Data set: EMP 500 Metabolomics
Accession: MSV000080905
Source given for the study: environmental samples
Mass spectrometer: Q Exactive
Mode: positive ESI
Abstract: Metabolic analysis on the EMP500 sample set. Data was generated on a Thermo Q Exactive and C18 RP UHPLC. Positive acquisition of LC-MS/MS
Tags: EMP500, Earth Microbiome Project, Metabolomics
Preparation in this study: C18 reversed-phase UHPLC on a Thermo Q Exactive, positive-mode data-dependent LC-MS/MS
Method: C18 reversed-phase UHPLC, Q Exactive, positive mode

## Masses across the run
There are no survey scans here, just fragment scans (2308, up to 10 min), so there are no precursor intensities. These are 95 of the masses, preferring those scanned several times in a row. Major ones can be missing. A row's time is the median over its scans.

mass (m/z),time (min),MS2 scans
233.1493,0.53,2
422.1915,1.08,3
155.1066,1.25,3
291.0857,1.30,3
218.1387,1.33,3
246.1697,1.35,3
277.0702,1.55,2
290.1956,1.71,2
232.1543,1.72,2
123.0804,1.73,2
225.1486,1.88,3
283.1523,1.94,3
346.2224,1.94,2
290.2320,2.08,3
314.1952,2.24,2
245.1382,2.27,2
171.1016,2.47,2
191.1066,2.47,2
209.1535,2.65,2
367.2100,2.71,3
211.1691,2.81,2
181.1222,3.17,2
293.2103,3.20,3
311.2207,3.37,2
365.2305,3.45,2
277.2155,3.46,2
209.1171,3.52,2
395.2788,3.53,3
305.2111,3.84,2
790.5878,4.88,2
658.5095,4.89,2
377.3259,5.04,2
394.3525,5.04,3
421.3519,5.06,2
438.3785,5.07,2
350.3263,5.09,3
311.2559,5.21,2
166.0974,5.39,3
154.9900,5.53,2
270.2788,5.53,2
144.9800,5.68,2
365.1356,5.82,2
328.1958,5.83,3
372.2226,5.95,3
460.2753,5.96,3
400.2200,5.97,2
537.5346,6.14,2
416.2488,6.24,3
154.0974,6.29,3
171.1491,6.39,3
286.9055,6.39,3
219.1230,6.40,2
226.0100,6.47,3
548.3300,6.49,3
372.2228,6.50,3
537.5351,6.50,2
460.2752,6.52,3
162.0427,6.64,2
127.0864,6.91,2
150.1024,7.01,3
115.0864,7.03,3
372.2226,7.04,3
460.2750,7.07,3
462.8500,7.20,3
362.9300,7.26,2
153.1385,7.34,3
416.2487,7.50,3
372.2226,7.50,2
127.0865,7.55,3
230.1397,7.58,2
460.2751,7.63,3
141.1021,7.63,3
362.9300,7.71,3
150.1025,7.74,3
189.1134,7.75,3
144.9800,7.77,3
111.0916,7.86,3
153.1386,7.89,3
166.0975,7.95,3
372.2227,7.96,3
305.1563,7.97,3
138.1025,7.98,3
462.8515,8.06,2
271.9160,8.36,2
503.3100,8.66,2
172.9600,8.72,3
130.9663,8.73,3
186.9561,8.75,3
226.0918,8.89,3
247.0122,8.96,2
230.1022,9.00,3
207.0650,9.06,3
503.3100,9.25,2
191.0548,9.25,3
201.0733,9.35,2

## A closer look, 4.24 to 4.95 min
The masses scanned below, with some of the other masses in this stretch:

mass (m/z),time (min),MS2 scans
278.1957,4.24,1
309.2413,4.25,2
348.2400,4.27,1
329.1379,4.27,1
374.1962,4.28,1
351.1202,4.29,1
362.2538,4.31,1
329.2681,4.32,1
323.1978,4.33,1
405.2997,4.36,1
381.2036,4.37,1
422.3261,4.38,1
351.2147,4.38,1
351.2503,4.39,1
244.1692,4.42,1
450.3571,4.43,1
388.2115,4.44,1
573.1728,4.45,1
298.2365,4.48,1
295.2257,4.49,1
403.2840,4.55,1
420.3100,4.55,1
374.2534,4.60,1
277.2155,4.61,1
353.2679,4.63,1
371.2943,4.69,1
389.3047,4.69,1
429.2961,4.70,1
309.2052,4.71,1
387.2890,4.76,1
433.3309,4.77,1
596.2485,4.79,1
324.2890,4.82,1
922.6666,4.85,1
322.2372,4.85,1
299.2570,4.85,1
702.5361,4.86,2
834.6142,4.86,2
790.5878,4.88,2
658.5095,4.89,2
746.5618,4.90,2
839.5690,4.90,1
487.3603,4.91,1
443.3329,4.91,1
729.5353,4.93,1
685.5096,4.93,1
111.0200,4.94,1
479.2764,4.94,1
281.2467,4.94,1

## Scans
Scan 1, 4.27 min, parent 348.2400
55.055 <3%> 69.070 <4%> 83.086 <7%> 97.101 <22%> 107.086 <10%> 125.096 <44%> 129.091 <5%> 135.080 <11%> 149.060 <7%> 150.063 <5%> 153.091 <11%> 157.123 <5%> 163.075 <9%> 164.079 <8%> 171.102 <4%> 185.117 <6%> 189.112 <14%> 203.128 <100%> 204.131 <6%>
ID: Fragment formulas: 203.128 C10H19O4+, 189.112 C9H17O4+, 125.096 C8H13O+, 97.101 C7H13+. Ion C17H34NO6+, likely [M+NH4]+ of C17H30O6; structure open.

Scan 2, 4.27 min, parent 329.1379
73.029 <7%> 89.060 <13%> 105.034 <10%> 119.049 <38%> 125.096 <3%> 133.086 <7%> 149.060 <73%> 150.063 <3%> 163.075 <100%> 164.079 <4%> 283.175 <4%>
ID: Ion C19H21O5+, likely [M+H]+ of C19H20O5; structure open. Likely class: Benzene and substituted derivatives.

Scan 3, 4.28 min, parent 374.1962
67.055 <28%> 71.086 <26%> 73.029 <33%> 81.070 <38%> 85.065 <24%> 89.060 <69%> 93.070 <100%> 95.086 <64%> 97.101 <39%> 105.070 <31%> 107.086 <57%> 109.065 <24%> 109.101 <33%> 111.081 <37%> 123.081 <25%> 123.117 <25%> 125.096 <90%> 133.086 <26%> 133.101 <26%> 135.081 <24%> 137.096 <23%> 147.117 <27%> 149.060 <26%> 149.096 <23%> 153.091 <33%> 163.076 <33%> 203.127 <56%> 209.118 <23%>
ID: Fragment formulas: 125.096 C8H13O+, 93.070 C7H9+. Ion C21H28NO5+, likely [M+NH4]+ of C21H24O5; structure open.

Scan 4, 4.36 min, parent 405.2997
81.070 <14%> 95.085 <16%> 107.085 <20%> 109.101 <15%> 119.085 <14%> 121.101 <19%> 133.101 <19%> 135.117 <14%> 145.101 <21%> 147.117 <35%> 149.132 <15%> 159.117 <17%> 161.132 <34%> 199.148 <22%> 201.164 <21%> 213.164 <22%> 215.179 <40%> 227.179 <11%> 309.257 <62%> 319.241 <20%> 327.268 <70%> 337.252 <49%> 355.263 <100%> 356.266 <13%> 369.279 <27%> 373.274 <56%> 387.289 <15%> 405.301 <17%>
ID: Peaks explained: 373.274 C24H37O3+, 355.263 C24H35O2+, 337.252 C24H33O+, 327.268 C23H35O+, 309.257 C23H33+, 215.179 C16H23+. Level 2: methyl (3alpha)-3-hydroxy-12-oxocholan-24-oate | C25H40O4 | [M+H]+ | COC(=O)CCC(C)C1CCC2C3CCC4CC(O)CCC4(C)C3CC(=O)C12C. Class: Lipids and lipid-like molecules / Steroids and steroid derivatives.

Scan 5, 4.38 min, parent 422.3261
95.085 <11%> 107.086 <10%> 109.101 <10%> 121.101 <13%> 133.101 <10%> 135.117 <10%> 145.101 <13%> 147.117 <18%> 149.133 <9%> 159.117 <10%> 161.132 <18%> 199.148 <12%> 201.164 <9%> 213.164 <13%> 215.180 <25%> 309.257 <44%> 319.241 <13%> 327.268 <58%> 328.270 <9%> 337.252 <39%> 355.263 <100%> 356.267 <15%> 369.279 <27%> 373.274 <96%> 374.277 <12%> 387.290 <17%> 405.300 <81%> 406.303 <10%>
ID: Comes out with scan 4, and the two masses fit one molecule, C25H40O4, as [M+H]+ there and [M+NH4]+ here. That would make the ion C25H44NO4+.

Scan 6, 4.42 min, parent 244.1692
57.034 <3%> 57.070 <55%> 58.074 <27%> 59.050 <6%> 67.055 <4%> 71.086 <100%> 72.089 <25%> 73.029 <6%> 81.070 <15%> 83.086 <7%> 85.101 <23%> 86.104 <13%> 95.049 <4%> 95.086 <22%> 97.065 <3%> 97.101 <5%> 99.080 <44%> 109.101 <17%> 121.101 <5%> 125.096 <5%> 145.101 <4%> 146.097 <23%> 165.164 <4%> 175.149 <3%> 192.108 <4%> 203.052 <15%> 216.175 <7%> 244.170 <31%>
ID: Fragment formulas: 99.080 C6H11O+, 71.086 C5H11+, 57.070 C4H9+. Ion C16H22NO+, likely [M+H]+ of C16H21NO; structure open. Likely class: Indoles and derivatives.

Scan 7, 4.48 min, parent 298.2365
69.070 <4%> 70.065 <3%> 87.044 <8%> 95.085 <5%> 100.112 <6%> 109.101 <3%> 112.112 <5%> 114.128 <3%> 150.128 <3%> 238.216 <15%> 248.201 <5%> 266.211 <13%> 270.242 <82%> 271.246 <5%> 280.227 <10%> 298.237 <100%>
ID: Peaks explained: 270.242 C16H32NO2+, 238.216 C15H28NO+. Ion formula probably C17H32NO3+.

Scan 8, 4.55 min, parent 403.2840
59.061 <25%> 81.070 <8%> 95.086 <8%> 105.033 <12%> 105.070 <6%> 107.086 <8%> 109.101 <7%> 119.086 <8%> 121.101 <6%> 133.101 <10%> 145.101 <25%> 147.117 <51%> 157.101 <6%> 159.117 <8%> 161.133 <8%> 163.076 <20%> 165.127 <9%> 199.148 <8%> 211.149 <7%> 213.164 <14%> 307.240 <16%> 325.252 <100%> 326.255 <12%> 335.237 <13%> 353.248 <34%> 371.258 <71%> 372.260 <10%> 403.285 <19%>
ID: Peaks explained: 371.258 C24H35O3+, 353.248 C24H33O2+, 325.252 C23H33O+, 147.117 C11H15+. The ion is C25H39O4+. Likely class: Steroids and steroid derivatives.

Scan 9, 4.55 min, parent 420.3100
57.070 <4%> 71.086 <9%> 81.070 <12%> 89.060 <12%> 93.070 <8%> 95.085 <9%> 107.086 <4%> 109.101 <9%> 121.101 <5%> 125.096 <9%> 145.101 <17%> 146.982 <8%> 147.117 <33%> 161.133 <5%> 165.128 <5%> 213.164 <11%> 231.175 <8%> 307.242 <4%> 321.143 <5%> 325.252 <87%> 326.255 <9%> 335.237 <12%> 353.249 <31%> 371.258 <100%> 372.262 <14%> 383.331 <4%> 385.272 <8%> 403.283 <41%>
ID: Assigned product ions: 403.283 C25H39O4+, 371.258 C24H35O3+, 325.252 C23H33O+, 147.117 C11H15+. The ion is C25H42NO4+. Likely class: Steroids and steroid derivatives.

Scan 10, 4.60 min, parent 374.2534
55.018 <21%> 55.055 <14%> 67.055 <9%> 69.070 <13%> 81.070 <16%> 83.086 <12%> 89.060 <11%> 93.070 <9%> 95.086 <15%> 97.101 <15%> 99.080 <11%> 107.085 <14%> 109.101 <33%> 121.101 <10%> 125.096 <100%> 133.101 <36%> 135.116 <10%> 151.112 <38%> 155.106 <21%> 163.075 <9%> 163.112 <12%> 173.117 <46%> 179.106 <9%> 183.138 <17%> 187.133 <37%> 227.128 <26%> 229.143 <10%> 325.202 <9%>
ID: Peaks explained: 187.133 C10H19O3+, 173.117 C9H17O3+, 151.112 C10H15O+, 133.101 C10H13+, 125.096 C8H13O+, 109.101 C8H13+. Ion C19H36NO6+, likely [M+NH4]+ of C19H32O6; structure open.

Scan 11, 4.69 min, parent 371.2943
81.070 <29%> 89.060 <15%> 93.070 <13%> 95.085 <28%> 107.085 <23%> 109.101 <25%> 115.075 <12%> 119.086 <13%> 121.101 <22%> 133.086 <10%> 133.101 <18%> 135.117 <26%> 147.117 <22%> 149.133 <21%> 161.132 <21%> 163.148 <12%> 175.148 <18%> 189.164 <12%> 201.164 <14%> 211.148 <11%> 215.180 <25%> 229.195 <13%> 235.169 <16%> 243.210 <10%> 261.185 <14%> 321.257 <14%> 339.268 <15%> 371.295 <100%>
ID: The ion is C25H39O2+. Likely class: Steroids and steroid derivatives.

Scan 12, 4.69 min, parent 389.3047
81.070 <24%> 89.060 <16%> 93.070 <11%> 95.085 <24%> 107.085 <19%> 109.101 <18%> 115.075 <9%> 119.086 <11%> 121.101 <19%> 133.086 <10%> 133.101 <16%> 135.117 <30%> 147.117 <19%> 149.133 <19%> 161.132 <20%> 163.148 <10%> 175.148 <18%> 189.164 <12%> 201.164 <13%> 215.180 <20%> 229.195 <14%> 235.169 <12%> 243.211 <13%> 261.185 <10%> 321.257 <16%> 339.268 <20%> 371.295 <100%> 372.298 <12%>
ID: Fragments: 371.295 C25H39O2+, 215.180 C16H23+, 161.132 C12H17+, 135.117 C10H15+, 95.085 C7H11+, 81.070 C6H9+. The ion is C25H41O3+. Likely class: Steroids and steroid derivatives.
Ranked candidates for C25H42O4 [M+H-H2O]+:
- Methyl Deoxycholate, COC(=O)CCC(C)C1CCC2C3CCC4CC(O)CCC4(C)C3CC(O)C12C: 0.23
- COC1CCC2(C)C(CCC3C2CC(O)C2(C)C(C(C)CCC(=O)O)CCC32)C1: 0.03
- none of these: 0.74

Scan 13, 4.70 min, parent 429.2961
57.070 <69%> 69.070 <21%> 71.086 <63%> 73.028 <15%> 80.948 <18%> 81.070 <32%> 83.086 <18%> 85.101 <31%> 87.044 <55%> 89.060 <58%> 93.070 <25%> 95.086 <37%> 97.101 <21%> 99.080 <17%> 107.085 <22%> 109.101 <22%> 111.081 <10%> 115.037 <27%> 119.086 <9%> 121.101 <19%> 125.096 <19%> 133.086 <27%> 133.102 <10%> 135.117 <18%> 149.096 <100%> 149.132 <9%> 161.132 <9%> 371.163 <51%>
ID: Tentatively Methyl Deoxycholate, COC(=O)CCC(C)C1CCC2C3CCC4CC(O)CCC4(C)C3CC(O)C12C or a related isomer (C25H42O4, [M+Na]+). This ion alone may not settle the call.

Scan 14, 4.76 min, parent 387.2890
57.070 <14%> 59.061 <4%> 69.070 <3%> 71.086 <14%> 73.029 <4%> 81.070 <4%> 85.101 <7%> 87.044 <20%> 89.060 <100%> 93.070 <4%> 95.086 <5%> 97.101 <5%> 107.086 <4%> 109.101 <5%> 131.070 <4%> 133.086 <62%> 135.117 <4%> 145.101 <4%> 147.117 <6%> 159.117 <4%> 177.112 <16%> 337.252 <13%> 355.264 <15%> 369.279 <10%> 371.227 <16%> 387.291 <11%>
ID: The ion is C25H39O3+. Likely class: Steroids and steroid derivatives. This scan alone may not settle the call.

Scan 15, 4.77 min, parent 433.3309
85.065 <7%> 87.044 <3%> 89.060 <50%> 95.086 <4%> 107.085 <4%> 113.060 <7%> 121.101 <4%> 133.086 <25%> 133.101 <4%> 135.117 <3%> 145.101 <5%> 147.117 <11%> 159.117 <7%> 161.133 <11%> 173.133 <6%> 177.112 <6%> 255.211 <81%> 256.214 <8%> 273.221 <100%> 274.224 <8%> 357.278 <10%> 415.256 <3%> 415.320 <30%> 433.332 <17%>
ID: Fragment formulas: 415.320 C27H43O3+, 273.221 C19H29O+, 255.211 C19H27+, 147.117 C11H15+. Ion C27H45O4+, likely [M+H]+ of C27H44O4; structure open.

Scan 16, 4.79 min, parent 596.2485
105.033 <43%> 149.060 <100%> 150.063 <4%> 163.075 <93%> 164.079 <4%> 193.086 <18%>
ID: Assigned ions: 163.075 C10H11O2+, 149.060 C9H9O2+, 105.033 C7H5O+. Ion C32H38NO10+, likely [M+NH4]+ of C32H34O10; structure open.

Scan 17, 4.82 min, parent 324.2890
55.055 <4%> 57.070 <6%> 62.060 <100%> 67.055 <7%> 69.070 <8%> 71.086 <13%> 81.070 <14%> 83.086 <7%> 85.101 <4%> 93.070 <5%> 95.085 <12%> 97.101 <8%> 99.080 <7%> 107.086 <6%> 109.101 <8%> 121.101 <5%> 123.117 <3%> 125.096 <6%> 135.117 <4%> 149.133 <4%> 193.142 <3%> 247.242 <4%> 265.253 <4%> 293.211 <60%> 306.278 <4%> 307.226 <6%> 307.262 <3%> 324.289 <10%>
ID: Fragments: 81.070 C6H9+, 62.060 C2H8NO+. N-acylethanolamine; NAE 18:2; C20H37NO2; [M+H]+.

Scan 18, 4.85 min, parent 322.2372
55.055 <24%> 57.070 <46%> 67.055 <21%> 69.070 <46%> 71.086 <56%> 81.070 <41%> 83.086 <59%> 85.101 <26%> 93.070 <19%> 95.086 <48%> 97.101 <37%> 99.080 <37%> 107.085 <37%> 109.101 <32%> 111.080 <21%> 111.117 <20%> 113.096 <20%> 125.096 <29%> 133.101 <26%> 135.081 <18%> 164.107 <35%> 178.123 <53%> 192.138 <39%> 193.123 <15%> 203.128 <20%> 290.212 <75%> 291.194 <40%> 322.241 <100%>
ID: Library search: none. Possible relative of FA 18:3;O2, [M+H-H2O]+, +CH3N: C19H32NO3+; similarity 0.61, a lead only. Tentative formulas, best first: C19H32NO3+, score 0.90. Top candidate: [M+H]+ of C19H31NO3. Neutral losses: CH5N to 291.194, CH4O to 290.212. Fragments with one fitting formula: 95.086 C7H11+, 83.086 C6H11+, 71.086 C5H11+, 69.070 C5H9+, 57.070 C4H9+.

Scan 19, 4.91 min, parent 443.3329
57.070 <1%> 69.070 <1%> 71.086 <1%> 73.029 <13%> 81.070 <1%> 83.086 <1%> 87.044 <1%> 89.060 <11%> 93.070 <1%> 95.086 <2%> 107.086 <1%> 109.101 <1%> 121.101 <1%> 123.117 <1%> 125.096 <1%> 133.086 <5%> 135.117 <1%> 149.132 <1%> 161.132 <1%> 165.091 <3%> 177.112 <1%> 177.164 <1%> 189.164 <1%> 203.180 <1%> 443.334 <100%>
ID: Ion C23H48NaO6+, likely [M+Na]+ of C23H48O6; structure open. Likely class: Organooxygen compounds. This ion alone may not settle the call.

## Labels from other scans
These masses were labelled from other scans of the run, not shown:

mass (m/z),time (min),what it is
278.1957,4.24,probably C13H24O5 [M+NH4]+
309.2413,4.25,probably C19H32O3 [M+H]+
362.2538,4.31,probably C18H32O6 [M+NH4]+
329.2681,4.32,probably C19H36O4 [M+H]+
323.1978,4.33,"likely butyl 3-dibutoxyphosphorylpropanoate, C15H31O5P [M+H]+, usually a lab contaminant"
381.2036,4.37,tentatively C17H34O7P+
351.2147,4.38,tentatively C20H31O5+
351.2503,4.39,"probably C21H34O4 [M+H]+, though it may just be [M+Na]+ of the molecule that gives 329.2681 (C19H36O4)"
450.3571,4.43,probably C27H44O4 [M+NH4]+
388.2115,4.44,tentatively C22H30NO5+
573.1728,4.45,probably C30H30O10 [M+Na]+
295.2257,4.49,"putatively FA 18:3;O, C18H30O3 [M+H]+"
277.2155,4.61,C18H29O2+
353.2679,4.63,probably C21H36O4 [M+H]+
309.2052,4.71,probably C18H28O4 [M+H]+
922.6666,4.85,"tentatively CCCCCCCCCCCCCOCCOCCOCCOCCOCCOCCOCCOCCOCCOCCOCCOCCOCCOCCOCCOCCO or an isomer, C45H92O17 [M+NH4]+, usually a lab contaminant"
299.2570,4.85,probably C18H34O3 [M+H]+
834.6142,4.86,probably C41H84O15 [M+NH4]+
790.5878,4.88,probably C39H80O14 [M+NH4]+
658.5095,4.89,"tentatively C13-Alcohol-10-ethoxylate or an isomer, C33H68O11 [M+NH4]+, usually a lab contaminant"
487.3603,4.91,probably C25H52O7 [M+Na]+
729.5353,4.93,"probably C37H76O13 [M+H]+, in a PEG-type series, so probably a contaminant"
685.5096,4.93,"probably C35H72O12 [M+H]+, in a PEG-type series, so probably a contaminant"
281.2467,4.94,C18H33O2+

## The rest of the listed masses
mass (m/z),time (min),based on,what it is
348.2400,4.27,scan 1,probably C17H30O6 [M+NH4]+
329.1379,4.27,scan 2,probably C19H20O5 [M+H]+
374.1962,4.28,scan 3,probably C21H24O5 [M+NH4]+
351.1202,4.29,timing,probably [M+Na]+ of the molecule that gives 329.1379 (C19H20O5)
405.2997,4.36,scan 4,"putatively methyl (3alpha)-3-hydroxy-12-oxocholan-24-oate, C25H40O4 [M+H]+"
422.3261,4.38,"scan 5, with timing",probably [M+NH4]+ of the molecule that gives 405.2997 (C25H40O4)
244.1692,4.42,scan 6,probably C16H21NO [M+H]+
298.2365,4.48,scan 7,tentatively C17H32NO3+
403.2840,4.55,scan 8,C25H39O4+
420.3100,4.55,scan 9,C25H42NO4+
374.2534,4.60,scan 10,probably C19H32O6 [M+NH4]+
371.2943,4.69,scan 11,C25H39O2+
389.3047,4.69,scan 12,C25H41O3+
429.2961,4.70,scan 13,"tentatively Methyl Deoxycholate or an isomer, C25H42O4 [M+Na]+"
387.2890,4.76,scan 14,probably C25H39O3+
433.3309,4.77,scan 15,probably C27H44O4 [M+H]+
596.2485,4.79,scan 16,probably C32H34O10 [M+NH4]+
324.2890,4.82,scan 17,"NAE 18:2, C20H37NO2 [M+H]+"
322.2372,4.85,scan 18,unknown
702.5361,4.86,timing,"probably [M+NH4]+ of the molecule that gives 685.5096 (C35H72O12), in a PEG-type series, so probably a contaminant"
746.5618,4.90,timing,"probably [M+NH4]+ of the molecule that gives 729.5353 (C37H76O13), in a PEG-type series, so probably a contaminant"
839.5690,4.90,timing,probably [M+Na]+ of the molecule that gives 834.6142 (C41H84O15)
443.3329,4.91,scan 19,probably C23H48O6 [M+Na]+
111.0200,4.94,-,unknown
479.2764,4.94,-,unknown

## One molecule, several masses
- At 4.27 min, 2 masses probably come from one molecule, C19H20O5: 329.1379 [M+H]+ and 351.1202 [M+Na]+.
- At 4.36 min, 2 masses probably come from one molecule, putatively methyl (3alpha)-3-hydroxy-12-oxocholan-24-oate (C25H40O4): 405.2997 [M+H]+ and 422.3261 [M+NH4]+.
- At 4.86 min, 2 masses probably come from one molecule, C41H84O15: 834.6142 [M+NH4]+ and 839.5690 [M+Na]+.
- At 4.93 min, 2 masses probably come from one molecule, C37H76O13, in a PEG-type series, so probably a contaminant: 729.5353 [M+H]+ and 746.5618 [M+NH4]+.
- At 4.93 min, 2 masses probably come from one molecule, C35H72O12, in a PEG-type series, so probably a contaminant: 685.5096 [M+H]+ and 702.5361 [M+NH4]+.